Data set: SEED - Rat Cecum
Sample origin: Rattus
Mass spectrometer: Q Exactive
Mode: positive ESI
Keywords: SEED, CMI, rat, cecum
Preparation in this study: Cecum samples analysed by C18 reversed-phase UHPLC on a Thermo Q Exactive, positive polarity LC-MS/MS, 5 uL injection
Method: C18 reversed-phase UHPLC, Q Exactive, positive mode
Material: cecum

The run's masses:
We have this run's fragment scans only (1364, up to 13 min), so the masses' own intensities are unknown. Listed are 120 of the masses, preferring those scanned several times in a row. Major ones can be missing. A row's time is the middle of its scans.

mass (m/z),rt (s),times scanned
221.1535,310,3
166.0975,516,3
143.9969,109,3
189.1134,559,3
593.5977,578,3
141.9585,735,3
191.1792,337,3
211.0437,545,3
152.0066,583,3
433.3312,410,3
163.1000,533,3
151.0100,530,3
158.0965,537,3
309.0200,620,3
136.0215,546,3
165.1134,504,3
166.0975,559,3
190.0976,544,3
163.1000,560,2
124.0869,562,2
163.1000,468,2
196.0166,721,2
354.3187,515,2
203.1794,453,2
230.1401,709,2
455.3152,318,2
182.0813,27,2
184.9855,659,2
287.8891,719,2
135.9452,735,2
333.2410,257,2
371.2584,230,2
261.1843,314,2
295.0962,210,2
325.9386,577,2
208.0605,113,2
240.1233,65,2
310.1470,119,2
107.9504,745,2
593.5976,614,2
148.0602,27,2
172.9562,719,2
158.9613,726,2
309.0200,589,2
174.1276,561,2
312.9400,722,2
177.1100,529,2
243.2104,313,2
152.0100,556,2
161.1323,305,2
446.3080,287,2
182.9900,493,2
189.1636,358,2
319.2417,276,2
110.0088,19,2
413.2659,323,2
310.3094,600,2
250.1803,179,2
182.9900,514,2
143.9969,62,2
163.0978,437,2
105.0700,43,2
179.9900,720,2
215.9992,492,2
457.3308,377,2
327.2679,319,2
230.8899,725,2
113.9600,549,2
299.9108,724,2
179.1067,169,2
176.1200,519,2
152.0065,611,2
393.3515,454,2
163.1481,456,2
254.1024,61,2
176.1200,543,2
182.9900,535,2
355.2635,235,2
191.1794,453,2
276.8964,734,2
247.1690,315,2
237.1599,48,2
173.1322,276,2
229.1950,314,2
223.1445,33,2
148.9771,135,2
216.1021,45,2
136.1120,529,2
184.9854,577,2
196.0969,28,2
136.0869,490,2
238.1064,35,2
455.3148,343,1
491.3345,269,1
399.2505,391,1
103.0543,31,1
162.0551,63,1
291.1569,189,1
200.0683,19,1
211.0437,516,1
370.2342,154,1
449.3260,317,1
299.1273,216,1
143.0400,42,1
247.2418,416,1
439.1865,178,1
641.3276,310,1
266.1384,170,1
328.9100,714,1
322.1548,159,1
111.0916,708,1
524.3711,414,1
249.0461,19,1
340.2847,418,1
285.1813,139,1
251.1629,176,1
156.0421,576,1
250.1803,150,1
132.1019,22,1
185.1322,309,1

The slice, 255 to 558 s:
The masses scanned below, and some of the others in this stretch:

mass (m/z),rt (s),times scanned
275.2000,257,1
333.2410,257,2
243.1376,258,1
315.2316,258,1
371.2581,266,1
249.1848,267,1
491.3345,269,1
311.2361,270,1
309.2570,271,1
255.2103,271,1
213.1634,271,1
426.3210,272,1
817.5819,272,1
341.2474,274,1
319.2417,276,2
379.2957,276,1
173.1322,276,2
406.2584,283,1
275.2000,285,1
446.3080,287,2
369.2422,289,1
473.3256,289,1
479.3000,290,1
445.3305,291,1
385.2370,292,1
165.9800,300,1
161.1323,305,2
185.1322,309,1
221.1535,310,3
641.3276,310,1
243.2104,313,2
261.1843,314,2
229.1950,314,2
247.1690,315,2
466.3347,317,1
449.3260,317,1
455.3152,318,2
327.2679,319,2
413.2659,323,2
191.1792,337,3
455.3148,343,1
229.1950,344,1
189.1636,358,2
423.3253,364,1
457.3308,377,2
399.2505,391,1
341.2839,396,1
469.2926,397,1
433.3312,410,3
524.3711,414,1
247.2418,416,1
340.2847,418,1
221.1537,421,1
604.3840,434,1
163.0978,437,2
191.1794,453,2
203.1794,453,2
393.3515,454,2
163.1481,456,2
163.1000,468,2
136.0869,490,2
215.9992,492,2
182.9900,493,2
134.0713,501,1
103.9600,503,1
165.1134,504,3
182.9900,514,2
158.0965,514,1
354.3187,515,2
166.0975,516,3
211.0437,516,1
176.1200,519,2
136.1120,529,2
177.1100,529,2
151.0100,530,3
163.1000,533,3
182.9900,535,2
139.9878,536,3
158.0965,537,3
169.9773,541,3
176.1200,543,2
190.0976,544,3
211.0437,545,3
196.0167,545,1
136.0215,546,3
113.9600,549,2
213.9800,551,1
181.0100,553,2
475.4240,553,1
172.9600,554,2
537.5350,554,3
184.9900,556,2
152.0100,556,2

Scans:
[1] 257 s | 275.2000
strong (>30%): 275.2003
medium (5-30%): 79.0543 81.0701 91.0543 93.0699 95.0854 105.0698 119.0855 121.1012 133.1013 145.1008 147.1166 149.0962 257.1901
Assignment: Composition C18H27O2+; not identified further. Estimated probability 1.00. Class: Fatty Acyls.
Annotated peaks:
- m/z 79.0543 C6H7+
- m/z 81.0701 C6H9+
- m/z 91.0543 C7H7+
- m/z 93.0699 C7H9+
- m/z 95.0854 C7H11+
- m/z 105.0698 C8H9+
- m/z 119.0855 C9H11+
- m/z 121.1012 C9H13+
- m/z 133.1013 C10H13+
- m/z 145.1008 C11H13+
- m/z 147.1166 C11H15+
- m/z 149.0962 C10H13O+
- m/z 257.1901 C18H25O+ loss of H2O
- m/z 275.2003 precursor

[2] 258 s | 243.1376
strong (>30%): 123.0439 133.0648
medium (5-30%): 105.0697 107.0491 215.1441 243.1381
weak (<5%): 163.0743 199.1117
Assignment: Composition C16H19O2+; not identified further. Estimated probability 1.00.
Annotated peaks:
- m/z 105.0697 C8H9+
- m/z 107.0491 C7H7O+
- m/z 123.0439 C7H7O2+
- m/z 133.0648 C9H9O+
- m/z 199.1117 C14H15O+ loss of C2H4O
- m/z 243.1381 precursor

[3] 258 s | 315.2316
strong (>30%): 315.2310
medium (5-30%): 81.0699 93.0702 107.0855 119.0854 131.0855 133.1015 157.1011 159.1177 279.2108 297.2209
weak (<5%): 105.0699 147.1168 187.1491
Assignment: Composition C21H31O2+; not identified further. Estimated probability 1.00. Class: Steroids and steroid derivatives.
Annotated peaks:
- m/z 81.0699 C6H9+
- m/z 93.0702 C7H9+
- m/z 105.0699 C8H9+
- m/z 107.0855 C8H11+
- m/z 119.0854 C9H11+
- m/z 131.0855 C10H11+
- m/z 133.1015 C10H13+
- m/z 147.1168 C11H15+
- m/z 157.1011 C12H13+
- m/z 159.1177 C12H15+
- m/z 279.2108 C21H27+ loss of 2 H2O
- m/z 297.2209 C21H29O+ loss of H2O
- m/z 315.2310 precursor

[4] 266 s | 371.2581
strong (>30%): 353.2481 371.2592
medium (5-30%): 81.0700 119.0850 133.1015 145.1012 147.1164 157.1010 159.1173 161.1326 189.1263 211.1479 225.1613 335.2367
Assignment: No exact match. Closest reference: Hyodeoxycholic acid, CC(CCC(=O)O)C1CCC2C3CC(O)C4CC(O)CCC4(C)C3CCC12C ([M+H-H2O]+ 375.2894), shifted by -4.0313 (-H4). That gives C24H35O3+. The link is tentative.
Annotated peaks:
- m/z 81.0700 C6H9+
- m/z 119.0850 C9H11+
- m/z 133.1015 C10H13+
- m/z 145.1012 C11H13+
- m/z 147.1164 C11H15+
- m/z 157.1010 C12H13+
- m/z 159.1173 C12H15+
- m/z 161.1326 C12H17+
- m/z 211.1479 C16H19+
- m/z 335.2367 C24H31O+ loss of 2 H2O
- m/z 353.2481 C24H33O2+ loss of H2O
- m/z 371.2592 precursor

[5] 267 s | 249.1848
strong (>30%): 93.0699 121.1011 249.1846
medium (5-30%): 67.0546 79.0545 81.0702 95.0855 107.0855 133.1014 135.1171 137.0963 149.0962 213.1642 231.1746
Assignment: Composition C16H25O2+; not identified further. Estimated probability 1.00.
Annotated peaks:
- m/z 67.0546 C5H7+
- m/z 79.0545 C6H7+
- m/z 81.0702 C6H9+
- m/z 93.0699 C7H9+
- m/z 95.0855 C7H11+
- m/z 107.0855 C8H11+
- m/z 121.1011 C9H13+
- m/z 133.1014 C10H13+
- m/z 135.1171 C10H15+
- m/z 137.0963 C9H13O+
- m/z 149.0962 C10H13O+
- m/z 213.1642 C16H21+ loss of 2 H2O
- m/z 231.1746 C16H23O+ loss of H2O
- m/z 249.1846 precursor

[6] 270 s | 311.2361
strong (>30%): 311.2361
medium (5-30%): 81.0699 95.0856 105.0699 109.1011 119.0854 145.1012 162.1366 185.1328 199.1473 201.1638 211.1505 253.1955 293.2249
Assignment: Composition C22H31O+; not identified further. Estimated probability 0.99.
Structure candidates for C22H32O2 [M+H-H2O]+, most likely first:
- 0.29 CC(C=O)C1CCC2C3=CC=C4CC(O)CCC4(C)C3CCC21C
- 0.03 CC#CC1(O)CCC2C3CCC4CC(=O)CCC4(C)C3CCC21C
- 0.68 not listed
Annotated peaks:
- m/z 81.0699 C6H9+
- m/z 95.0856 C7H11+
- m/z 105.0699 C8H9+
- m/z 109.1011 C8H13+
- m/z 119.0854 C9H11+
- m/z 145.1012 C11H13+
- m/z 185.1328 C14H17+
- m/z 199.1473 C15H19+
- m/z 201.1638 C15H21+
- m/z 253.1955 C19H25+ loss of C3H6O
- m/z 311.2361 precursor

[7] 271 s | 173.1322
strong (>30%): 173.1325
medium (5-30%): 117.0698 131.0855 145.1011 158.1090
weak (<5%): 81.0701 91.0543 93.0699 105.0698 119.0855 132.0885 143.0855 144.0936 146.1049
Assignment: Composition C13H17+; not identified further. Estimated probability 1.00.
Annotated peaks:
- m/z 81.0701 C6H9+ loss of C7H8
- m/z 91.0543 C7H7+ loss of C6H10
- m/z 93.0699 C7H9+ loss of C6H8
- m/z 105.0698 C8H9+ loss of C5H8
- m/z 117.0698 C9H9+ loss of C4H8
- m/z 119.0855 C9H11+ loss of C4H6
- m/z 131.0855 C10H11+ loss of C3H6
- m/z 143.0855 C11H11+ loss of C2H6
- m/z 145.1011 C11H13+ loss of C2H4
- m/z 158.1090 C12H14+•
- m/z 173.1325 precursor

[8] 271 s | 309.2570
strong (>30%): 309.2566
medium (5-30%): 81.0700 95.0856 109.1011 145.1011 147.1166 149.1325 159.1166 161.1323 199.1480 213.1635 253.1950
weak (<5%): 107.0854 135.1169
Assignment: Composition C23H33+; not identified further. This ion alone may not settle the call. Estimated probability 0.94.
Annotated peaks:
- m/z 81.0700 C6H9+
- m/z 95.0856 C7H11+
- m/z 107.0854 C8H11+
- m/z 109.1011 C8H13+
- m/z 135.1169 C10H15+
- m/z 145.1011 C11H13+
- m/z 147.1166 C11H15+
- m/z 149.1325 C11H17+
- m/z 159.1166 C12H15+
- m/z 161.1323 C12H17+
- m/z 199.1480 C15H19+
- m/z 213.1635 C16H21+ loss of C7H12
- m/z 253.1950 C19H25+ loss of C4H8
- m/z 309.2566 precursor

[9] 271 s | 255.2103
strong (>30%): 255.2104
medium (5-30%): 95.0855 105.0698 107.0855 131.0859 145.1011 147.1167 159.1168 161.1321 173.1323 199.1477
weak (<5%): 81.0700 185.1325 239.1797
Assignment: Composition C19H27+; not identified further. Estimated probability 0.96.
Structure candidates, most likely first:
- 0.17 Androsterone, CC12CCC3C(CCC4CC(O)CCC43C)C1CCC2=O as [M+H-2H2O]+
- 0.16 CC12CCCC1C1=CC=C3C=CCCC3(C)C1CC2 as [M+H]+
- 0.67 not listed
Annotated peaks:
- m/z 81.0700 C6H9+
- m/z 95.0855 C7H11+
- m/z 105.0698 C8H9+
- m/z 107.0855 C8H11+
- m/z 131.0859 C10H11+
- m/z 145.1011 C11H13+
- m/z 147.1167 C11H15+
- m/z 159.1168 C12H15+ loss of C7H12
- m/z 161.1321 C12H17+ loss of C7H10
- m/z 173.1323 C13H17+ loss of C6H10
- m/z 185.1325 C14H17+ loss of C5H10
- m/z 199.1477 C15H19+ loss of C4H8
- m/z 239.1797 C18H23+ loss of CH4
- m/z 255.2104 precursor

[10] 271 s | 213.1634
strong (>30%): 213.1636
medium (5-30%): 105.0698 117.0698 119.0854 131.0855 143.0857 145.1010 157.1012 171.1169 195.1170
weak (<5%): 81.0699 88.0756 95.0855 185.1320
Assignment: Composition C16H21+; not identified further. Estimated probability 1.00.
Annotated peaks:
- m/z 81.0699 C6H9+
- m/z 95.0855 C7H11+
- m/z 105.0698 C8H9+
- m/z 117.0698 C9H9+ loss of C7H12
- m/z 119.0854 C9H11+ loss of C7H10
- m/z 131.0855 C10H11+ loss of C6H10
- m/z 143.0857 C11H11+ loss of C5H10
- m/z 145.1010 C11H13+ loss of C5H8
- m/z 157.1012 C12H13+ loss of C4H8
- m/z 171.1169 C13H15+ loss of C3H6
- m/z 185.1320 C14H17+ loss of C2H4
- m/z 213.1636 precursor

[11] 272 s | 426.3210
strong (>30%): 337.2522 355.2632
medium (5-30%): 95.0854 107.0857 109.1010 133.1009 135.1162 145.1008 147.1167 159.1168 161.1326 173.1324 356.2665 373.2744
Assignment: [M+NH4]+ of C24H40O5, probably Muricholic acid, CC(CCC(=O)O)C1CCC2C3C(O)C(O)C4CC(O)CCC4(C)C3CCC12C. Estimated probability 0.73. Class: Steroids and steroid derivatives.
Structure candidates for C24H40O5 [M+NH4]+, most likely first:
- 0.73 Muricholic acid, CC(CCC(=O)O)C1CCC2C3C(O)C(O)C4CC(O)CCC4(C)C3CCC12C
- 0.05 CC(CCC(=O)O)C1CCC2C3C(O)CC4CC(O)CCC4(C)C3C(O)CC12C
- 0.22 not listed
Annotated peaks:
- m/z 95.0854 C7H11+
- m/z 107.0857 C8H11+
- m/z 109.1010 C8H13+
- m/z 133.1009 C10H13+
- m/z 135.1162 C10H15+
- m/z 145.1008 C11H13+
- m/z 147.1167 C11H15+
- m/z 159.1168 C12H15+
- m/z 161.1326 C12H17+
- m/z 173.1324 C13H17+
- m/z 337.2522 C24H33O+
- m/z 355.2632 C24H35O2+
- m/z 373.2744 C24H37O3+ loss of 2 H2O + NH3

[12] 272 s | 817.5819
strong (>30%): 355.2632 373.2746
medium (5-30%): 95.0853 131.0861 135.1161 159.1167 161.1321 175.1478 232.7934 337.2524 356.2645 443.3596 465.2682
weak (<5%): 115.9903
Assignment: Appears at about the same time as scan 11, and together they fit one molecule, C24H40O5, as [M+NH4]+ there and [2M+H]+ here. The ion is then C48H81O10+.
Annotated peaks:
- m/z 95.0853 C7H11+
- m/z 131.0861 C10H11+
- m/z 135.1161 C10H15+
- m/z 159.1167 C12H15+
- m/z 161.1321 C12H17+
- m/z 175.1478 C13H19+
- m/z 337.2524 C24H33O+
- m/z 355.2632 C24H35O2+
- m/z 373.2746 C24H37O3+
- m/z 465.2682 C22H41O10+

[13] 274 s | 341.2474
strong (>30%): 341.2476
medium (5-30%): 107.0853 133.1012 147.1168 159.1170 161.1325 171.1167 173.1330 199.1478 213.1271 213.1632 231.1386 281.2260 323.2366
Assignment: Composition C23H33O2+; not identified further. Estimated probability 1.00. Class: Steroids and steroid derivatives.
Annotated peaks:
- m/z 107.0853 C8H11+
- m/z 133.1012 C10H13+
- m/z 147.1168 C11H15+
- m/z 159.1170 C12H15+
- m/z 161.1325 C12H17+
- m/z 171.1167 C13H15+
- m/z 173.1330 C13H17+
- m/z 199.1478 C15H19+
- m/z 213.1271 C15H17O+
- m/z 213.1632 C16H21+
- m/z 231.1386 C15H19O2+
- m/z 281.2260 C21H29+ loss of C2H4O2
- m/z 323.2366 C23H31O+ loss of H2O
- m/z 341.2476 precursor

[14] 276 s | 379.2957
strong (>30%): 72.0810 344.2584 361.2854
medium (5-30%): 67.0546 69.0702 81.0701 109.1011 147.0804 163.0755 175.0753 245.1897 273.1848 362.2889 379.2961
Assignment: Ion C22H39N2O3+, likely [M+H]+ of C22H38N2O3; structure open. Estimated probability 0.89.
Annotated peaks:
- m/z 67.0546 C5H7+
- m/z 69.0702 C5H9+
- m/z 72.0810 C4H10N+
- m/z 81.0701 C6H9+
- m/z 109.1011 C8H13+
- m/z 147.0804 C10H11O+
- m/z 163.0755 C10H11O2+
- m/z 175.0753 C11H11O2+
- m/z 245.1897 C17H25O+
- m/z 344.2584 C22H34NO2+ loss of H2O + NH3
- m/z 361.2854 C22H37N2O2+ loss of H2O
- m/z 379.2961 precursor

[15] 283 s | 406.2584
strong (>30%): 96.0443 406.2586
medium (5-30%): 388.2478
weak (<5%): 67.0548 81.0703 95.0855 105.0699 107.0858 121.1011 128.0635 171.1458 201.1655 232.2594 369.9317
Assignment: Composition C23H36NO5+; not identified further. Estimated probability 0.98.
Annotated peaks:
- m/z 67.0548 C5H7+
- m/z 95.0855 C7H11+
- m/z 96.0443 C5H6NO+
- m/z 388.2478 C23H34NO4+ loss of H2O
- m/z 406.2586 precursor

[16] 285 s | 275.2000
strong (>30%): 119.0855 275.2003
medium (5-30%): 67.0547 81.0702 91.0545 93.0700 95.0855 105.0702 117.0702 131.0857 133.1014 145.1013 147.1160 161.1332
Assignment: Composition C18H27O2+; not identified further. Estimated probability 1.00. Class: Fatty Acyls.
Annotated peaks:
- m/z 67.0547 C5H7+
- m/z 81.0702 C6H9+
- m/z 91.0545 C7H7+
- m/z 93.0700 C7H9+
- m/z 95.0855 C7H11+
- m/z 105.0702 C8H9+
- m/z 117.0702 C9H9+
- m/z 119.0855 C9H11+
- m/z 131.0857 C10H11+
- m/z 133.1014 C10H13+
- m/z 145.1013 C11H13+
- m/z 147.1160 C11H15+
- m/z 161.1332 C12H17+
- m/z 275.2003 precursor

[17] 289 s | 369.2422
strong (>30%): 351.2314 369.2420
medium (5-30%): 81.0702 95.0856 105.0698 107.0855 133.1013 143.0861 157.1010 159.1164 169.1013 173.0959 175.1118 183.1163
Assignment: Composition C24H33O3+; not identified further. Estimated probability 1.00. Class: Steroids and steroid derivatives.
Annotated peaks:
- m/z 81.0702 C6H9+
- m/z 95.0856 C7H11+
- m/z 105.0698 C8H9+
- m/z 107.0855 C8H11+
- m/z 133.1013 C10H13+
- m/z 143.0861 C11H11+
- m/z 157.1010 C12H13+
- m/z 159.1164 C12H15+
- m/z 169.1013 C13H13+
- m/z 173.0959 C12H13O+
- m/z 175.1118 C12H15O+
- m/z 183.1163 C14H15+
- m/z 351.2314 C24H31O2+ loss of H2O
- m/z 369.2420 precursor

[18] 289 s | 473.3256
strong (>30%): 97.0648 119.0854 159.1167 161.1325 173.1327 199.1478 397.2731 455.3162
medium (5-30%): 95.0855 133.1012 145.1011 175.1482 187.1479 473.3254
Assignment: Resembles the [M+H-H2O]+ spectrum of Asiatic Acid (CC1CCC2(C(=O)O)CCC3(C)C(=CCC4C5(C)CC(O)C(O)C(C)(CO)C5CCC43C)C2C1C, m/z 471.3469); the precursor differs by +O -CH2. Ion formula C29H45O5+. The scaffold is a hypothesis.
Annotated peaks:
- m/z 95.0855 C7H11+
- m/z 97.0648 C6H9O+
- m/z 119.0854 C9H11+
- m/z 133.1012 C10H13+
- m/z 145.1011 C11H13+
- m/z 159.1167 C12H15+
- m/z 161.1325 C12H17+
- m/z 173.1327 C13H17+
- m/z 175.1482 C13H19+
- m/z 187.1479 C14H19+
- m/z 199.1478 C15H19+
- m/z 455.3162 C29H43O4+ loss of H2O
- m/z 473.3254 precursor

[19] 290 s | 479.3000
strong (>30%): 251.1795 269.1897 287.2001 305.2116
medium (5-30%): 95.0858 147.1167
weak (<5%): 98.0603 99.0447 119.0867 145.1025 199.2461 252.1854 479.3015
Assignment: Ion C27H43O7+, likely [M+H]+ of C27H42O7; structure open. Estimated probability 0.97. Class: Steroids and steroid derivatives.
Annotated peaks:
- m/z 95.0858 C7H11+
- m/z 99.0447 C5H7O2+
- m/z 147.1167 C11H15+
- m/z 251.1795 C19H23+
- m/z 269.1897 C19H25O+
- m/z 287.2001 C19H27O2+
- m/z 305.2116 C19H29O3+
- m/z 479.3015 precursor

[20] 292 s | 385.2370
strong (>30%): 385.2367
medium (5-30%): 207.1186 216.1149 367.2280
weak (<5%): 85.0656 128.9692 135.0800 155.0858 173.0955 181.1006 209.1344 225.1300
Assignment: Composition C24H33O4+; not identified further. Estimated probability 0.95.
Structure candidates, most likely first:
- 0.09 CC1=CC2C(O)C(C)C(O)C2C2C1CC1C2C2C(=O)OC3CCC1(C)OC2C3C as [M+H-H2O]+
- 0.04 CC12CCC(=O)CC1CCC1C2CCC2(C)C(c3ccc(=O)oc3)CCC12O as [M+H]+
- 0.87 not listed
Annotated peaks:
- m/z 85.0656 C5H9O+
- m/z 135.0800 C9H11O+
- m/z 155.0858 C12H11+
- m/z 173.0955 C12H13O+
- m/z 181.1006 C14H13+
- m/z 216.1149 C14H16O2+•
- m/z 367.2280 C24H31O3+ loss of H2O
- m/z 385.2367 precursor

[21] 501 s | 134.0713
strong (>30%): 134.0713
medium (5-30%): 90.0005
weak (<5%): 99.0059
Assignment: Best ion formula, uncertain: C7H8N3+.

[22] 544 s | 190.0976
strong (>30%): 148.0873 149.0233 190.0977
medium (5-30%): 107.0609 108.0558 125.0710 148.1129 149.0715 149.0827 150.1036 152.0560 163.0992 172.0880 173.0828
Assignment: Ion C10H12N3O+, likely [M+H]+ of C10H11N3O; structure open. Estimated probability 0.80.
Structure candidates for C10H11N3O [M+H]+, most likely first:
- 0.21 2-(4-aminophenyl)-5-methyl-4H-pyrazol-3-one, CC1=NN(c2ccc(N)cc2)C(=O)C1
- 0.79 not listed
Annotated peaks:
- m/z 107.0609 C6H7N2+ loss of C4H5NO
- m/z 108.0558 C5H6N3+ loss of C5H6O
- m/z 125.0710 C6H9N2O+ loss of C4H3N
- m/z 148.0873 C8H10N3+ loss of C2H2O
- m/z 149.0715 C8H9N2O+ loss of C2H3N
- m/z 149.0827 C9H11NO+•
- m/z 190.0977 precursor

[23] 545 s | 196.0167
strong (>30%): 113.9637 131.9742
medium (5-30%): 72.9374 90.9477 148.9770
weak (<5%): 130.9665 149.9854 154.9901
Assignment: Likely inorganic or metal-containing ion. Estimated probability 0.80.

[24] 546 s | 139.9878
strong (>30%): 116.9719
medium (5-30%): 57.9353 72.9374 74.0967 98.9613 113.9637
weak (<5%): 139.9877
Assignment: Reads as nickel adduct ion (NiC4H6N2+). Estimated probability 0.60.

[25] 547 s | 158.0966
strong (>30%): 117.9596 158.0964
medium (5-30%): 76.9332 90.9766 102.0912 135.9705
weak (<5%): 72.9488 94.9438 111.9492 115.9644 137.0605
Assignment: Likely inorganic or metal-containing ion. Estimated probability 0.80.

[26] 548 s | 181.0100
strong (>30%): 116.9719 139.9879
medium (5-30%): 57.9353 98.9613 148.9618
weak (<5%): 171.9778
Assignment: Likely inorganic or metal-containing ion. Estimated probability 0.80.

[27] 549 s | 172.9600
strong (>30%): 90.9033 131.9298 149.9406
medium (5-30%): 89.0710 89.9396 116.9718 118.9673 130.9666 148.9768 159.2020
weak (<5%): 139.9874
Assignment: Likely inorganic or metal-containing ion. Estimated probability 0.80.

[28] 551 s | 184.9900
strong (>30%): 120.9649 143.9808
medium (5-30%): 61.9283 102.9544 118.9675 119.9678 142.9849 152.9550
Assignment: Likely inorganic or metal-containing ion. Estimated probability 0.80.

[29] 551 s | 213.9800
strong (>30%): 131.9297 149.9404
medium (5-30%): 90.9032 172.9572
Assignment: Likely inorganic or metal-containing ion. Estimated probability 0.80.

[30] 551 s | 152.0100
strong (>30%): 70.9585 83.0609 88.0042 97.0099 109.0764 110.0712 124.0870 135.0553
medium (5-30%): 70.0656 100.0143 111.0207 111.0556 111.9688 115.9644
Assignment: Not annotated.

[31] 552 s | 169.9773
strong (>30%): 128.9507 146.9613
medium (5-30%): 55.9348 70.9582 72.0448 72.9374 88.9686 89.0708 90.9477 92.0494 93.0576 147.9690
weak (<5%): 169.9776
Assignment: Likely inorganic or metal-containing ion. Estimated probability 0.80.

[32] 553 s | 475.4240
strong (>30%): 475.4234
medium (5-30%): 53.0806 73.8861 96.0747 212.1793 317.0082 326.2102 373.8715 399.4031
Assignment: Best ion formula, uncertain: C28H56N2NaO2+. This ion alone may not settle the call.

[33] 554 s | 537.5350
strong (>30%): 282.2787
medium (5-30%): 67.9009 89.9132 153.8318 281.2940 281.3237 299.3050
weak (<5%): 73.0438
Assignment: [M+H]+ of C34H68N2O2; probably N-[2-(hexadecanoylamino)ethyl]hexadecanamide, CCCCCCCCCCCCCCCC(=O)NCCNC(=O)CCCCCCCCCCCCCCC or a near isomer. Estimated probability 0.72. Class: Fatty Acyls.
Annotated peaks:
- m/z 281.2940 C18H37N2+
- m/z 282.2787 C18H36NO+
- m/z 299.3050 C18H39N2O+

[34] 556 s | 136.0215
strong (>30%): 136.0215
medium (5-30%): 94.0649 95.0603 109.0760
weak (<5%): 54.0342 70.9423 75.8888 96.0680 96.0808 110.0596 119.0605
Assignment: Best ion formula, uncertain: C7H6NS+.

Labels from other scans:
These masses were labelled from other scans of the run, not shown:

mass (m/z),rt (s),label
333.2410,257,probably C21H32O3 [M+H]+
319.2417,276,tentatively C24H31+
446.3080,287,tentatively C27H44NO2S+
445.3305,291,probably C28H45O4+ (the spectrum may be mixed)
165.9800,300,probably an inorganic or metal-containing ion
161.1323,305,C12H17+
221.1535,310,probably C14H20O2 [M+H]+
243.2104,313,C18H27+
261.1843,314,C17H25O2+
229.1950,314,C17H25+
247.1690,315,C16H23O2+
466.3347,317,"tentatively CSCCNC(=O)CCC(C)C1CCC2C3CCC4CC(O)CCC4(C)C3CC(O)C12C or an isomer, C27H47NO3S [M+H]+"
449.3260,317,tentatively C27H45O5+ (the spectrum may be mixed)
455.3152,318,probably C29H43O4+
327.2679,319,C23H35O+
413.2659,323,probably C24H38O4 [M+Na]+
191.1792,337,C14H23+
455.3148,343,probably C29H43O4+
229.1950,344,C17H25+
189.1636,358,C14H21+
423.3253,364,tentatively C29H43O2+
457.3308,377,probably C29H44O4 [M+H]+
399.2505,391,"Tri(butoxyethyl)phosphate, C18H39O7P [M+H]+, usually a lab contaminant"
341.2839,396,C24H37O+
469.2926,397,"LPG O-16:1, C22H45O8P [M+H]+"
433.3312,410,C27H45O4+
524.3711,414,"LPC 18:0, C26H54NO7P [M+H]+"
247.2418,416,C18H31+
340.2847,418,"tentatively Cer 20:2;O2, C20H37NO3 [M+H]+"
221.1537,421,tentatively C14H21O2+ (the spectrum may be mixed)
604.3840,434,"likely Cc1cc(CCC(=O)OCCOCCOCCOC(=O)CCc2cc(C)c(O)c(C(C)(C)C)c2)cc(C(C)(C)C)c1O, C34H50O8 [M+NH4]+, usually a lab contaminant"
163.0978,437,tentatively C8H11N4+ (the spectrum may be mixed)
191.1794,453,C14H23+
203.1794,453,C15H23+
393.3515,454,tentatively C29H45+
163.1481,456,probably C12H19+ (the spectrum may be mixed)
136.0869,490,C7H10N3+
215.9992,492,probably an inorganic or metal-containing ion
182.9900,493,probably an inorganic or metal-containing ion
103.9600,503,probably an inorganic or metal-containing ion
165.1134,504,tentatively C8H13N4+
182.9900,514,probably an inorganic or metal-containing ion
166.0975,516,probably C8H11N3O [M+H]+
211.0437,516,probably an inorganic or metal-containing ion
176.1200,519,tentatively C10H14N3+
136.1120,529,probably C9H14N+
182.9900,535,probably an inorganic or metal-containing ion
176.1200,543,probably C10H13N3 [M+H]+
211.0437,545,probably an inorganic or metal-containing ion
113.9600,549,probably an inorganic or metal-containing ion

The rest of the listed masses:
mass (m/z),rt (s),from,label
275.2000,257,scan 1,C18H27O2+
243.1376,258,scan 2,C16H19O2+
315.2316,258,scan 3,C21H31O2+
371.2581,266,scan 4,C24H35O3+
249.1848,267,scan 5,C16H25O2+
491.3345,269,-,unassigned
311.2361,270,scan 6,C22H31O+
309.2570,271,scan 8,probably C23H33+
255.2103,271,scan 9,C19H27+
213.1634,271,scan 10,C16H21+
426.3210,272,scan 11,"likely Muricholic acid, C24H40O5 [M+NH4]+"
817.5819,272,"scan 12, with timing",probably [2M+H]+ of the molecule that gives 426.3210 (likely Muricholic acid)
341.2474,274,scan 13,C23H33O2+
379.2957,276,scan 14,probably C22H38N2O3 [M+H]+
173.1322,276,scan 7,C13H17+
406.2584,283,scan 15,C23H36NO5+
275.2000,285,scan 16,C18H27O2+
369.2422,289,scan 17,C24H33O3+
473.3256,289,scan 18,C29H45O5+
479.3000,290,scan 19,probably C27H42O7 [M+H]+
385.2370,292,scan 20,C24H33O4+
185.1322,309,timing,probably [M+H-2H2O]+ of the molecule that gives 221.1535 (C14H20O2)
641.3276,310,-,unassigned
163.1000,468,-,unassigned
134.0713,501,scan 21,tentatively C7H8N3+
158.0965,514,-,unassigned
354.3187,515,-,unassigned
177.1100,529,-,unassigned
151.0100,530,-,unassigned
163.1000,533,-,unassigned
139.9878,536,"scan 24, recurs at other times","probably a nickel adduct ion (perhaps background, or a peak's tail)"
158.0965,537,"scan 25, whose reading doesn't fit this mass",unassigned
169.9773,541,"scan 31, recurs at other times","probably an inorganic or metal-containing ion (perhaps background, or a peak's tail)"
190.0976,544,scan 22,probably C10H11N3O [M+H]+
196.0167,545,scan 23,probably an inorganic or metal-containing ion
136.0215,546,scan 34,tentatively C7H6NS+
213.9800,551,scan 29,probably an inorganic or metal-containing ion
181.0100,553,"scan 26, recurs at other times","probably an inorganic or metal-containing ion (perhaps background, or a peak's tail)"
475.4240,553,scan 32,tentatively C28H56N2NaO2+
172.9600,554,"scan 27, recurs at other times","probably an inorganic or metal-containing ion (perhaps background, or a peak's tail)"
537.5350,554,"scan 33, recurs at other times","likely N-[2-(hexadecanoylamino)ethyl]hexadecanamide or an isomer, C34H68N2O2 [M+H]+, usually a lab contaminant (perhaps background, or a peak's tail)"
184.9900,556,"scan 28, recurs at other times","probably an inorganic or metal-containing ion (perhaps background, or a peak's tail)"
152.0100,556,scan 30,unassigned

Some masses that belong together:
- At 272 s, 2 masses probably come from one molecule, likely Muricholic acid (C24H40O5): 426.3210 [M+NH4]+ and 817.5819 [2M+H]+.
- At 310 s, 2 masses probably come from one molecule, C14H20O2: 221.1535 [M+H]+ and 185.1322 [M+H-2H2O]+.